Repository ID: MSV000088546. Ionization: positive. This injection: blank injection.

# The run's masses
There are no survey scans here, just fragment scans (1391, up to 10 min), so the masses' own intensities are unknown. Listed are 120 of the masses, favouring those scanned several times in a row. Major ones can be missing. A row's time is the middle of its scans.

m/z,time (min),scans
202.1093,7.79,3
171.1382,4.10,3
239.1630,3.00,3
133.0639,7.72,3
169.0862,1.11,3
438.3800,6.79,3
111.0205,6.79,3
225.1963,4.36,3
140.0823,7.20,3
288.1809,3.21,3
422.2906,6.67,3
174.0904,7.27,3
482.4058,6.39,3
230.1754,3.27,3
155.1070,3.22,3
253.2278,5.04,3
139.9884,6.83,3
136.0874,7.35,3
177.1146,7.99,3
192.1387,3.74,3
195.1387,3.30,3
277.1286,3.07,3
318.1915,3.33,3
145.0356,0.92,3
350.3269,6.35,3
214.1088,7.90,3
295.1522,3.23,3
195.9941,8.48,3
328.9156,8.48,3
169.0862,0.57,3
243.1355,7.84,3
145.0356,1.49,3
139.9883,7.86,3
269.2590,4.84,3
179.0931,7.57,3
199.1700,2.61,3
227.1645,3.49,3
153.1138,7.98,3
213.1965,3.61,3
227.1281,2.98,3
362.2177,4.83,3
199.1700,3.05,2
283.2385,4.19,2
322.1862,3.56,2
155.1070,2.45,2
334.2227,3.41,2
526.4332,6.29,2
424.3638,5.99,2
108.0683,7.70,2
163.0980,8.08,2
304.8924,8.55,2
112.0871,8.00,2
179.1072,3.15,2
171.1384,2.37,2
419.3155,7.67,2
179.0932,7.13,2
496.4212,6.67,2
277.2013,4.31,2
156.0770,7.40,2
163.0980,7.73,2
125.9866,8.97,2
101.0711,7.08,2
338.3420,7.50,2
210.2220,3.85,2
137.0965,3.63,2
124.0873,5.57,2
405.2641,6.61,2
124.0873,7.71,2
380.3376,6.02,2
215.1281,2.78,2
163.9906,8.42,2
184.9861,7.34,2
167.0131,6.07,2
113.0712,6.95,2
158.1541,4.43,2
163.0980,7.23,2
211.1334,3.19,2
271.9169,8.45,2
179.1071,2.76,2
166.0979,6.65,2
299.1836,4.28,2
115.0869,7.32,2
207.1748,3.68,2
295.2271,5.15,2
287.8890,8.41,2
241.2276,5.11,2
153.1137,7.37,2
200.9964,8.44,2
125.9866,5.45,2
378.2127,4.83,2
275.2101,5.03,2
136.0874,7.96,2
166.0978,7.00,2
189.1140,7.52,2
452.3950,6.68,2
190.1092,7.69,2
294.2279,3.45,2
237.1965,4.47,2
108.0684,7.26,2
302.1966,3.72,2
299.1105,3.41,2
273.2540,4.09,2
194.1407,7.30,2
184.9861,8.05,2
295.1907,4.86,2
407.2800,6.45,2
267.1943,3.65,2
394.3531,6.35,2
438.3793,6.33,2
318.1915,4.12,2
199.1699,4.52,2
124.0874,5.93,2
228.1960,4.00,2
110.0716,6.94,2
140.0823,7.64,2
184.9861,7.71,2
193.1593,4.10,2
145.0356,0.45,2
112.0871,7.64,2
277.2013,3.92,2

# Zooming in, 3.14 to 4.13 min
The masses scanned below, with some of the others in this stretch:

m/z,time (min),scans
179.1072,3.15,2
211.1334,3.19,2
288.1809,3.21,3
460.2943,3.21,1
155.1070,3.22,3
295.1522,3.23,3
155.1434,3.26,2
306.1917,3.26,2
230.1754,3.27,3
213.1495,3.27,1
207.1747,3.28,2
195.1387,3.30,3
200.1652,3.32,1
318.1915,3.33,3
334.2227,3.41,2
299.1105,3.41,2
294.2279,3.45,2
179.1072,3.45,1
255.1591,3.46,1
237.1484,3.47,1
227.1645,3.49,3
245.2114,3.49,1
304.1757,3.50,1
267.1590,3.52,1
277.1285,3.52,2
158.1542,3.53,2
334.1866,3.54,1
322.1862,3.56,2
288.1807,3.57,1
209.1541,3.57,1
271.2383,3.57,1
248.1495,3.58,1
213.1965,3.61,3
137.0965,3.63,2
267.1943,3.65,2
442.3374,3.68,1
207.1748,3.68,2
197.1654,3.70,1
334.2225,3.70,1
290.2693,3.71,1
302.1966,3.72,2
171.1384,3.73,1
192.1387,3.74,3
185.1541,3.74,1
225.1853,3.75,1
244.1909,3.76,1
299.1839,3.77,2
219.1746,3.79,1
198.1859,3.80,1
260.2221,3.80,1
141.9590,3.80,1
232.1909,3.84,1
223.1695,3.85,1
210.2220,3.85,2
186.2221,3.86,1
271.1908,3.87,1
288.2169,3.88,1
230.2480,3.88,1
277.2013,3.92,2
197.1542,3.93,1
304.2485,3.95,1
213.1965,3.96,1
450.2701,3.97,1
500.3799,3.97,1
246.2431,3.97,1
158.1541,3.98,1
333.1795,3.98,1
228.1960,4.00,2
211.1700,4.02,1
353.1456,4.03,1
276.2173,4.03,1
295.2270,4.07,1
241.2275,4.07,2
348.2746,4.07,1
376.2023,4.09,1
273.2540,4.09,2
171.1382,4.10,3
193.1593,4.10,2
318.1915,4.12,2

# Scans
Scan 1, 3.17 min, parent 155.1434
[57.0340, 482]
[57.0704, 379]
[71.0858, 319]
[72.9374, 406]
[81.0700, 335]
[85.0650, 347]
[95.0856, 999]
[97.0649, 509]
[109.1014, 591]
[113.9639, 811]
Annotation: C10H19O+; most likely C10H18O as [M+H]+. No structure assigned. Confidence 0.98.
Peak formulas, by exact mass: 109.1014 = C8H13+ (C2H6O lost); 97.0649 = C6H9O+ (C4H10 lost); 95.0856 = C7H11+ (C3H8O lost); 85.0650 = C5H9O+ (C5H10 lost); 81.0700 = C6H9+ (C4H10O lost); 71.0858 = C5H11+ (C5H8O lost); 57.0704 = C4H9+ (C6H10O lost); 57.0340 = C3H5O+ (C7H14 lost)

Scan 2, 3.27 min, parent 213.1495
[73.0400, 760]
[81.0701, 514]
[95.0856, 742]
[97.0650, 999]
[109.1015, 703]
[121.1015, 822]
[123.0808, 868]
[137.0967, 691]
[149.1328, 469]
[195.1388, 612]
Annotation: C12H21O3+; most likely C12H20O3 as [M+H]+. No structure assigned. Confidence 0.93.
Peak formulas, by exact mass: 195.1388 = C12H19O2+ (H2O lost); 149.1328 = C11H17+ (CH2O2 + H2O lost); 137.0967 = C9H13O+ (C3H8O2 lost); 123.0808 = C8H11O+ (C4H10O2 lost); 121.1015 = C9H13+ (C3H8O3 lost); 109.1015 = C8H13+; 97.0650 = C6H9O+; 95.0856 = C7H11+; 81.0701 = C6H9+

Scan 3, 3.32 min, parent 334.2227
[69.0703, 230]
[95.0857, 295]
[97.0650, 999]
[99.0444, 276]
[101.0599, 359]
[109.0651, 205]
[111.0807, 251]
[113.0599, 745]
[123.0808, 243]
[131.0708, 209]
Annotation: Composition C16H32NO6+; not identified further. Confidence 0.98.
Peak formulas, by exact mass: 131.0708 = C6H11O3+; 123.0808 = C8H11O+; 113.0599 = C6H9O2+; 111.0807 = C7H11O+; 109.0651 = C7H9O+; 101.0599 = C5H9O2+; 99.0444 = C5H7O2+; 97.0650 = C6H9O+; 95.0857 = C7H11+; 69.0703 = C5H9+

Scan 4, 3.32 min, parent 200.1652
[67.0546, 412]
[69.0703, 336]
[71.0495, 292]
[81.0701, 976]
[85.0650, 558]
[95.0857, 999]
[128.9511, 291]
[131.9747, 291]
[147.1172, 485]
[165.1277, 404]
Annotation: Composition C11H22NO2+; not identified further. Confidence 0.96.
Peak formulas, by exact mass: 165.1277 = C11H17O+ (H2O + NH3 lost); 147.1172 = C11H15+ (2 H2O + NH3 lost); 95.0857 = C7H11+; 85.0650 = C5H9O+; 81.0701 = C6H9+; 71.0495 = C4H7O+; 69.0703 = C5H9+; 67.0546 = C5H7+

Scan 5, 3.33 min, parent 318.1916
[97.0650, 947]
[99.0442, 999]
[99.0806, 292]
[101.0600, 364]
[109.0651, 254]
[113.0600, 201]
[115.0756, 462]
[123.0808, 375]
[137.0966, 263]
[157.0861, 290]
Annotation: Composition C15H28NO6+; not identified further. Confidence 0.98.
Peak formulas, by exact mass: 157.0861 = C8H13O3+; 137.0966 = C9H13O+; 123.0808 = C8H11O+; 115.0756 = C6H11O2+; 113.0600 = C6H9O2+; 109.0651 = C7H9O+; 101.0600 = C5H9O2+; 99.0806 = C6H11O+; 99.0442 = C5H7O2+; 97.0650 = C6H9O+

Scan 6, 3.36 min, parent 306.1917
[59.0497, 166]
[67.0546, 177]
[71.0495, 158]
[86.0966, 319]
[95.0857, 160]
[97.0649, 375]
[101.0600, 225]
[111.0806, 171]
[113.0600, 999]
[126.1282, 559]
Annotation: Composition C14H28NO6+; not identified further. Confidence 0.99.
Peak formulas, by exact mass: 113.0600 = C6H9O2+; 111.0806 = C7H11O+; 101.0600 = C5H9O2+; 97.0649 = C6H9O+; 95.0857 = C7H11+; 71.0495 = C4H7O+; 67.0546 = C5H7+; 59.0497 = C3H7O+

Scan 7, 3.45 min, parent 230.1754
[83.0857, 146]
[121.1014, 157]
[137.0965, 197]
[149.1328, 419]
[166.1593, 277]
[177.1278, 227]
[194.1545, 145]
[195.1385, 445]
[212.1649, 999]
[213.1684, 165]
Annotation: Elutes with scan 2, and together they fit one molecule, C12H20O3, as [M+H]+ there and [M+NH4]+ here. So this ion is probably C12H24NO3+.
Peak formulas, by exact mass: 212.1649 = C12H22NO2+ (H2O lost); 195.1385 = C12H19O2+ (H2O + NH3 lost); 194.1545 = C12H20NO+ (2 H2O lost); 177.1278 = C12H17O+ (2 H2O + NH3 lost); 166.1593 = C11H20N+ (CH2O2 + H2O lost); 149.1328 = C11H17+; 137.0965 = C9H13O+; 121.1014 = C9H13+; 83.0857 = C6H11+
Candidates for C12H23NO3 [M+H]+, with the chance of each: 0.21 12-amino-12-oxododecanoic acid, NC(=O)CCCCCCCCCCC(=O)O (in silico); 0.79 other

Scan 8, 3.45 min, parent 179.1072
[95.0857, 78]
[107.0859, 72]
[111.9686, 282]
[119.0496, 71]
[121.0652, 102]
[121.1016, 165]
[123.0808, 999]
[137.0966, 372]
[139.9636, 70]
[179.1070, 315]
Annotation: Composition C11H15O2+; not identified further. Confidence 1.00.
Peak formulas, by exact mass: 179.1070 = C11H15O2+ (precursor); 137.0966 = C9H13O+ (C2H2O lost); 123.0808 = C8H11O+ (C3H4O lost); 121.1016 = C9H13+ (C2H2O2 lost); 121.0652 = C8H9O+ (C3H6O lost); 119.0496 = C8H7O+ (C3H8O lost); 107.0859 = C8H11+ (C3H4O2 lost); 95.0857 = C7H11+ (C4H4O2 lost)

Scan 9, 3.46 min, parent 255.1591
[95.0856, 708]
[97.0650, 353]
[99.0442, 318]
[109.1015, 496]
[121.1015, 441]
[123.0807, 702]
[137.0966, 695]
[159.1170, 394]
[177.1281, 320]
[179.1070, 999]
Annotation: Composition C14H23O4+; not identified further. Confidence 1.00.
Peak formulas, by exact mass: 179.1070 = C11H15O2+ (C3H8O2 lost); 177.1281 = C12H17O+ (C2H6O3 lost); 159.1170 = C12H15+; 137.0966 = C9H13O+; 123.0807 = C8H11O+; 121.1015 = C9H13+; 109.1015 = C8H13+; 99.0442 = C5H7O2+; 97.0650 = C6H9O+; 95.0856 = C7H11+

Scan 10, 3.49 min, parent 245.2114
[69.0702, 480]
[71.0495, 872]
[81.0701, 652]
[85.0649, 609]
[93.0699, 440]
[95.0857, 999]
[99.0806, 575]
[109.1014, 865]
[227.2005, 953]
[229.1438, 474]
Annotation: Formula C14H28O3 ([M+H]+), rings plus double bonds: 1. No structure assigned.
Peak formulas, by exact mass: 227.2005 = C14H27O2+ (H2O lost); 109.1014 = C8H13+; 99.0806 = C6H11O+; 95.0857 = C7H11+; 93.0699 = C7H9+; 85.0649 = C5H9O+; 81.0701 = C6H9+; 71.0495 = C4H7O+; 69.0702 = C5H9+

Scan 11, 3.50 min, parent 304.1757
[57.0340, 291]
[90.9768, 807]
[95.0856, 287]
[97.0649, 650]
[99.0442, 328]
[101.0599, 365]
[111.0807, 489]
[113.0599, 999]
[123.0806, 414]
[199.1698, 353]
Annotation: Best ion formula, uncertain: C14H26NO6+. Confidence 0.83.
Peak formulas, by exact mass: 199.1698 = C12H23O2+; 123.0806 = C8H11O+; 113.0599 = C6H9O2+; 111.0807 = C7H11O+; 101.0599 = C5H9O2+; 99.0442 = C5H7O2+; 97.0649 = C6H9O+; 95.0856 = C7H11+; 57.0340 = C3H5O+

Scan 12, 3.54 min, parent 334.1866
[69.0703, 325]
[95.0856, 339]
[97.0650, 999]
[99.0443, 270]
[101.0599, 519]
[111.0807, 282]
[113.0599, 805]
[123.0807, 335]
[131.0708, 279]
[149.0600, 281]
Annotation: Composition C15H28NO7+; not identified further. Confidence 0.98.
Peak formulas, by exact mass: 149.0600 = C9H9O2+; 131.0708 = C6H11O3+; 123.0807 = C8H11O+; 113.0599 = C6H9O2+; 111.0807 = C7H11O+; 101.0599 = C5H9O2+; 99.0443 = C5H7O2+; 97.0650 = C6H9O+; 95.0856 = C7H11+; 69.0703 = C5H9+

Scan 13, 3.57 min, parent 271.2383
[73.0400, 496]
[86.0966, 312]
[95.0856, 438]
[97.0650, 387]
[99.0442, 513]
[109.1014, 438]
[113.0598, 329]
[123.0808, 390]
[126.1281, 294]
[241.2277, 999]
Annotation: Best formula C15H30N2O2 as [M+H]+; not identified further.
Peak formulas, by exact mass: 241.2277 = C14H29N2O+ (CH2O lost); 126.1281 = C8H16N+; 123.0808 = C8H11O+; 113.0598 = C6H9O2+; 109.1014 = C8H13+; 99.0442 = C5H7O2+; 97.0650 = C6H9O+; 95.0856 = C7H11+; 86.0966 = C5H12N+; 73.0400 = C2H5N2O+

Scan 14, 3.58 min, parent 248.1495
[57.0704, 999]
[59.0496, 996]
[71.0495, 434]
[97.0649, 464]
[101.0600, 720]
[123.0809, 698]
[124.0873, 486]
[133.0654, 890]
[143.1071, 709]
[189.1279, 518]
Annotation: Best ion formula, uncertain: C11H22NO5+. Confidence 0.84.
Peak formulas, by exact mass: 143.1071 = C8H15O2+; 133.0654 = C9H9O+; 123.0809 = C8H11O+; 101.0600 = C5H9O2+; 97.0649 = C6H9O+; 71.0495 = C4H7O+; 59.0496 = C3H7O+; 57.0704 = C4H9+

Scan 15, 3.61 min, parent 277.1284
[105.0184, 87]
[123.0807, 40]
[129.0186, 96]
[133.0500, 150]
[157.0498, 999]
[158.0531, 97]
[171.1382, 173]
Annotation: [M+H]+ of Triethyl citrate (C12H20O7); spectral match. CCOC(=O)CC(O)(CC(=O)OCC)C(=O)OCC.
Peak formulas, by exact mass: 157.0498 = C7H9O4+; 133.0500 = C5H9O4+; 129.0186 = C5H5O4+; 105.0184 = C3H5O4+

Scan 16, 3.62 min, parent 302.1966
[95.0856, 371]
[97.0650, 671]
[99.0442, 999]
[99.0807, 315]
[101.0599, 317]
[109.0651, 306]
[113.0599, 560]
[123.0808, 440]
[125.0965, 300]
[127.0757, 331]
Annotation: Composition C15H28NO5+; not identified further. Confidence 0.97.
Peak formulas, by exact mass: 127.0757 = C7H11O2+; 125.0965 = C8H13O+; 123.0808 = C8H11O+; 113.0599 = C6H9O2+; 109.0651 = C7H9O+; 101.0599 = C5H9O2+; 99.0807 = C6H11O+; 99.0442 = C5H7O2+; 97.0650 = C6H9O+; 95.0856 = C7H11+

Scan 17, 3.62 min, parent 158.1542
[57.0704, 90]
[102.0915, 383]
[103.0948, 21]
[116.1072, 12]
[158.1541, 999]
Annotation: C9H20NO+; most likely C9H19NO as [M+H]+. No structure assigned. Confidence 0.98.
Peak formulas, by exact mass: 158.1541 = C9H20NO+ (precursor); 102.0915 = C5H12NO+ (C4H8 lost); 57.0704 = C4H9+

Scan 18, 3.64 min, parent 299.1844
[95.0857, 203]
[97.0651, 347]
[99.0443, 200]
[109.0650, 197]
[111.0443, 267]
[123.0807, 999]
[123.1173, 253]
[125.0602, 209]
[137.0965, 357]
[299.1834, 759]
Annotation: Fragments with one fitting formula: 137.0965 C9H13O+, 125.0602 C7H9O2+, 123.1173 C9H15+, 123.0807 C8H11O+, 111.0443 C6H7O2+, 109.0650 C7H9O+, 99.0443 C5H7O2+, 97.0651 C6H9O+, 95.0857 C7H11+. No confident formula. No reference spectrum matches.

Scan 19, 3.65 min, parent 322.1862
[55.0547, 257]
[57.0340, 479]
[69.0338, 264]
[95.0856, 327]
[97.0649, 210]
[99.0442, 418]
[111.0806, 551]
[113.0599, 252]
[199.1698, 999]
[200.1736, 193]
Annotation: C14H28NO7+; most likely C14H24O7 as [M+NH4]+. No structure assigned. Confidence 0.93.
Peak formulas, by exact mass: 199.1698 = C12H23O2+; 113.0599 = C6H9O2+; 111.0806 = C7H11O+; 99.0442 = C5H7O2+; 97.0649 = C6H9O+; 95.0856 = C7H11+; 69.0338 = C4H5O+; 57.0340 = C3H5O+; 55.0547 = C4H7+

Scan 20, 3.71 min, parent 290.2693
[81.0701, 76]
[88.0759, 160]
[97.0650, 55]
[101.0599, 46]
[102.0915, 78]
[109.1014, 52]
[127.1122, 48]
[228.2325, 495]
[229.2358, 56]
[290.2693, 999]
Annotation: Composition C16H36NO3+; not identified further. Confidence 0.92.
Peak formulas, by exact mass: 290.2693 = C16H36NO3+ (precursor); 228.2325 = C14H30NO+ (C2H6O2 lost); 127.1122 = C8H15O+; 109.1014 = C8H13+; 101.0599 = C5H9O2+; 97.0650 = C6H9O+; 81.0701 = C6H9+

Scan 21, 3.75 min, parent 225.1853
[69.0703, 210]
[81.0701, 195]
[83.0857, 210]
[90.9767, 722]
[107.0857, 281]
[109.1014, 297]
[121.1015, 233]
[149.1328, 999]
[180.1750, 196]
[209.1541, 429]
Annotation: C14H25O2+; most likely C14H24O2 as [M+H]+. No structure assigned. Confidence 0.88.
Peak formulas, by exact mass: 209.1541 = C13H21O2+ (CH4 lost); 149.1328 = C11H17+ (C3H8O2 lost); 121.1015 = C9H13+; 109.1014 = C8H13+; 107.0857 = C8H11+; 83.0857 = C6H11+; 81.0701 = C6H9+; 69.0703 = C5H9+

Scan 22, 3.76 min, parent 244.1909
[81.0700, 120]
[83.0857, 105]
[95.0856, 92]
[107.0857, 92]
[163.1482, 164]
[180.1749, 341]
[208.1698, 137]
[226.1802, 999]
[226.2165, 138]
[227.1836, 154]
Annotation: C13H26NO3+; most likely C13H25NO3 as [M+H]+. No structure assigned. Confidence 0.97. Likely class: Fatty Acyls.
Peak formulas, by exact mass: 226.1802 = C13H24NO2+ (H2O lost); 208.1698 = C13H22NO+ (2 H2O lost); 180.1749 = C12H22N+ (CH2O2 + H2O lost); 163.1482 = C12H19+; 107.0857 = C8H11+; 95.0856 = C7H11+; 83.0857 = C6H11+; 81.0700 = C6H9+
Candidates for C13H25NO3 [M+H]+, with the chance of each: 0.21 13-amino-13-oxotridecanoic acid, NC(=O)CCCCCCCCCCCC(=O)O (in silico); 0.79 other

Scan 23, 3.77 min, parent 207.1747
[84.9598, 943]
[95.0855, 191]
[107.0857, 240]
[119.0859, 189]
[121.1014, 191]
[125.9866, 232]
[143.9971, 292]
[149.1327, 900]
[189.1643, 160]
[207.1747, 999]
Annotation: Composition C14H23O+; not identified further. Confidence 1.00.
Peak formulas, by exact mass: 207.1747 = C14H23O+ (precursor); 189.1643 = C14H21+ (H2O lost); 149.1327 = C11H17+ (C3H6O lost); 121.1014 = C9H13+ (C5H10O lost); 119.0859 = C9H11+ (C5H12O lost); 107.0857 = C8H11+; 95.0855 = C7H11+
Candidates for C14H22O [M+H]+, with the chance of each: 0.16 alpha-Irone, CC(=O)C=CC1C(C)=CCC(C)C1(C)C; 0.04 C=C1CCCC2(C)CCC(CC(C)=O)C12; 0.80 other

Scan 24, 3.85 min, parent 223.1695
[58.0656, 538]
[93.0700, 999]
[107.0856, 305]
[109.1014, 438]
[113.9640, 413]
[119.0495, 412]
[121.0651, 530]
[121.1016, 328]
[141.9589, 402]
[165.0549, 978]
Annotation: C14H23O2+; most likely C14H22O2 as [M+H]+. No structure assigned. Confidence 0.90.
Peak formulas, by exact mass: 121.1016 = C9H13+; 121.0651 = C8H9O+; 119.0495 = C8H7O+; 109.1014 = C8H13+; 107.0856 = C8H11+; 93.0700 = C7H9+

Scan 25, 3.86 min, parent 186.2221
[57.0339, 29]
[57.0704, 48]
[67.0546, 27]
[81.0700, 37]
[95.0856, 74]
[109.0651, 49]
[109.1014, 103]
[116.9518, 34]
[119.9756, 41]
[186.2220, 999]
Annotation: Best ion formula, uncertain: C12H28N+. The call may need more than this one scan.

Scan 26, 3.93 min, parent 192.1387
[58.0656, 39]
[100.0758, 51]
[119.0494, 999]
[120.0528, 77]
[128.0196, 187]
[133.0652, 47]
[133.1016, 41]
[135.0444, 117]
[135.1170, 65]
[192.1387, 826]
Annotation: Composition C12H18NO+; not identified further. Confidence 1.00.
Peak formulas, by exact mass: 192.1387 = C12H18NO+ (precursor); 135.1170 = C10H15+ (C2H3NO lost); 133.1016 = C10H13+ (C2H5NO lost); 133.0652 = C9H9O+ (C3H9N lost); 119.0494 = C8H7O+ (C4H11N lost); 100.0758 = C5H10NO+ (C7H8 lost)

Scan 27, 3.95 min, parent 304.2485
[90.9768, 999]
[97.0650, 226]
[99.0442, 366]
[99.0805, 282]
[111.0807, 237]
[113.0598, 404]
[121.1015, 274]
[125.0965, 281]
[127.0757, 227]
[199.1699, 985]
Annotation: Best ion formula, uncertain: C16H34NO4+. Another ion of the same compound would help confirm this. Confidence 0.89.
Peak formulas, by exact mass: 199.1699 = C12H23O2+; 127.0757 = C7H11O2+; 125.0965 = C8H13O+; 121.1015 = C9H13+; 113.0598 = C6H9O2+; 111.0807 = C7H11O+; 99.0805 = C6H11O+; 99.0442 = C5H7O2+; 97.0650 = C6H9O+

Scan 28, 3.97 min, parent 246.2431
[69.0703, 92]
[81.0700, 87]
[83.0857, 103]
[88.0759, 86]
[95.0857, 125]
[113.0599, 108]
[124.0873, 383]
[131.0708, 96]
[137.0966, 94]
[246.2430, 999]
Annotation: Fragments with one fitting formula: 88.0759 C4H10NO+. No confident formula. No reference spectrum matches.

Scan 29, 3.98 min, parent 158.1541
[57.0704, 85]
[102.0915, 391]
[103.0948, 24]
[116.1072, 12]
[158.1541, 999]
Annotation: C9H20NO+; most likely C9H19NO as [M+H]+. No structure assigned. Confidence 0.98.
Peak formulas, by exact mass: 158.1541 = C9H20NO+ (precursor); 102.0915 = C5H12NO+ (C4H8 lost); 57.0704 = C4H9+

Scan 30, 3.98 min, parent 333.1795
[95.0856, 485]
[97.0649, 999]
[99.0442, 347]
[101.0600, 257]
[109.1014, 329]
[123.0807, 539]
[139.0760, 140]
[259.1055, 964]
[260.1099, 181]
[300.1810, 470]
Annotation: Fragments with one fitting formula: 139.0760 C8H11O2+, 123.0807 C8H11O+, 109.1014 C8H13+, 101.0600 C5H9O2+, 99.0442 C5H7O2+, 97.0649 C6H9O+, 95.0856 C7H11+. No confident formula. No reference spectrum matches.

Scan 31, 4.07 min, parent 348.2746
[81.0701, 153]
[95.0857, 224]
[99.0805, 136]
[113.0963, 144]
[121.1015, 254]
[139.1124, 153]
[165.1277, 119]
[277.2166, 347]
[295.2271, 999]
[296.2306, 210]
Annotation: A weak lead: FA 18:1;O3, C18H34O5, [M+NH4]+. Confidence 0.55.
Peak formulas, by exact mass: 295.2271 = C18H31O3+ (2 H2O + NH3 lost); 277.2166 = C18H29O2+; 165.1277 = C11H17O+; 139.1124 = C9H15O+; 121.1015 = C9H13+; 113.0963 = C7H13O+; 99.0805 = C6H11O+; 95.0857 = C7H11+; 81.0701 = C6H9+

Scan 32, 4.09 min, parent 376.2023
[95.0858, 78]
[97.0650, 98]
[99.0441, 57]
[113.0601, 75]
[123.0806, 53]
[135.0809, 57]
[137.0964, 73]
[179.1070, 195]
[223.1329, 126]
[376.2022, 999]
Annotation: Fragments with one fitting formula: 137.0964 C9H13O+, 135.0809 C9H11O+, 123.0806 C8H11O+, 113.0601 C6H9O2+, 99.0441 C5H7O2+, 97.0650 C6H9O+, 95.0858 C7H11+. No confident formula. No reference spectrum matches.

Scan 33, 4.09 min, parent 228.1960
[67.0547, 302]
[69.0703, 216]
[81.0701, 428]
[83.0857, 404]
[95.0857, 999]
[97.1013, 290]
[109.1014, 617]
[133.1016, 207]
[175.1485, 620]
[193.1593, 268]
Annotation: Composition C13H26NO2+; not identified further. Confidence 1.00. Likely class: Fatty Acyls.
Peak formulas, by exact mass: 193.1593 = C13H21O+ (H2O + NH3 lost); 175.1485 = C13H19+ (2 H2O + NH3 lost); 133.1016 = C10H13+; 109.1014 = C8H13+; 97.1013 = C7H13+; 95.0857 = C7H11+; 83.0857 = C6H11+; 81.0701 = C6H9+; 69.0703 = C5H9+; 67.0547 = C5H7+

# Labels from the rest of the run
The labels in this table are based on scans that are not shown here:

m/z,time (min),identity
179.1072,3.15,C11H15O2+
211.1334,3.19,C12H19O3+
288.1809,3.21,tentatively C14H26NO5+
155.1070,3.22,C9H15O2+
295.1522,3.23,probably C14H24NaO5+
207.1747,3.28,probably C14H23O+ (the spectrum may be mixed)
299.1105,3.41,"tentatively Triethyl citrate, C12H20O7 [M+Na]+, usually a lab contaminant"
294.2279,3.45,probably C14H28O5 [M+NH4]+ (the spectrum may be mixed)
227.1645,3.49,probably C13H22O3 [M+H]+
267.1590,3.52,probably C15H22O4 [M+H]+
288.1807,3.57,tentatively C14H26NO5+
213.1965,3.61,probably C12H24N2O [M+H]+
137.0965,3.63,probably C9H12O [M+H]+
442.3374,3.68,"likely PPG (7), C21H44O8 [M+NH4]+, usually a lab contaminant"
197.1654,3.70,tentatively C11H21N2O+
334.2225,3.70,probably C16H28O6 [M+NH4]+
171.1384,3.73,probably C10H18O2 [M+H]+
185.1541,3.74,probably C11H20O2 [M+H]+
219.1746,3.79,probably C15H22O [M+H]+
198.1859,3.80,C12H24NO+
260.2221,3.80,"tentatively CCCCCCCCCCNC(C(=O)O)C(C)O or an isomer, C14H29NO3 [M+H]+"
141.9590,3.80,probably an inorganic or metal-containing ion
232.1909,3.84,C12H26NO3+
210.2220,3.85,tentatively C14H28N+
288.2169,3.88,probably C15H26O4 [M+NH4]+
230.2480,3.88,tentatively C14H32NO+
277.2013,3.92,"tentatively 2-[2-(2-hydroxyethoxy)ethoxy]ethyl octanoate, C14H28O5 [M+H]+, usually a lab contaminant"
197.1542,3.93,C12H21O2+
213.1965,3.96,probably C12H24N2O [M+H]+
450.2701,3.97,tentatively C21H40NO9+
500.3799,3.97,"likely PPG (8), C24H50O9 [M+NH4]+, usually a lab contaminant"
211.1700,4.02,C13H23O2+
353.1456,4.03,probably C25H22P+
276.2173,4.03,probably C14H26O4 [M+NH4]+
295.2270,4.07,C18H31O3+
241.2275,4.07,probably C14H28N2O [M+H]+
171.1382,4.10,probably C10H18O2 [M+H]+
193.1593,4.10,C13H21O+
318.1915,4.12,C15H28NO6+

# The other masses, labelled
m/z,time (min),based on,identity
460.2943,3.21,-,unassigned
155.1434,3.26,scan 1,probably C10H18O [M+H]+
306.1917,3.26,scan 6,C14H28NO6+
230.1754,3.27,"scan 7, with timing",probably [M+NH4]+ of the molecule that gives 213.1495 (C12H20O3)
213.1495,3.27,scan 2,probably C12H20O3 [M+H]+
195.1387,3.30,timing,probably [M+H-H2O]+ of the molecule that gives 213.1495 (C12H20O3)
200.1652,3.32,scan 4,C11H22NO2+
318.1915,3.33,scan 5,C15H28NO6+
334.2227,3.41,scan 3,C16H32NO6+
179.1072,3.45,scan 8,C11H15O2+
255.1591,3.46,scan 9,C14H23O4+
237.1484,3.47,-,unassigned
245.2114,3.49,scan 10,probably C14H28O3 [M+H]+
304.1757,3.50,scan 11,tentatively C14H26NO6+
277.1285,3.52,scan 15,"putatively Triethyl citrate, C12H20O7 [M+H]+, usually a lab contaminant"
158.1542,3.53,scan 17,probably C9H19NO [M+H]+
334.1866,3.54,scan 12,C15H28NO7+
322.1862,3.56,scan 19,probably C14H24O7 [M+NH4]+
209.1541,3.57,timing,probably [M+H-H2O]+ of the molecule that gives 227.1645 (C13H22O3)
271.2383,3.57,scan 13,probably C15H30N2O2 [M+H]+
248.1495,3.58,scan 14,tentatively C11H22NO5+
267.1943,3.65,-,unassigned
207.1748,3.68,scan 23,C14H23O+
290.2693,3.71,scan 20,C16H36NO3+
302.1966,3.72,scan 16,C15H28NO5+
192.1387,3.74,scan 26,C12H18NO+
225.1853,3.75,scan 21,probably C14H24O2 [M+H]+
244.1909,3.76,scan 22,probably C13H25NO3 [M+H]+
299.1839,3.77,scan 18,unassigned
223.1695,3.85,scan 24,probably C14H22O2 [M+H]+
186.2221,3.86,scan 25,tentatively C12H28N+
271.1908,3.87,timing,probably [M+H]+ of the molecule that gives 288.2169 (C15H26O4)
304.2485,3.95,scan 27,tentatively C16H34NO4+
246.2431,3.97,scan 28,unassigned
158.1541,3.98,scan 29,probably C9H19NO [M+H]+
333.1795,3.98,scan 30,unassigned
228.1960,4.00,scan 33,C13H26NO2+
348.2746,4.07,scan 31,"tentatively FA 18:1;O3, C18H34O5 [M+NH4]+"
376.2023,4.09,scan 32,unassigned
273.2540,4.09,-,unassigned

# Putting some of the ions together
- At 3.27 min, 3 masses probably come from one molecule, C12H20O3: 213.1495 [M+H]+, 230.1754 [M+NH4]+ and 195.1387 [M+H-H2O]+.
- At 3.49 min, 2 masses probably come from one molecule, C13H22O3: 227.1645 [M+H]+ and 209.1541 [M+H-H2O]+.
- At 3.88 min, 2 masses probably come from one molecule, C15H26O4: 288.2169 [M+NH4]+ and 271.1908 [M+H]+.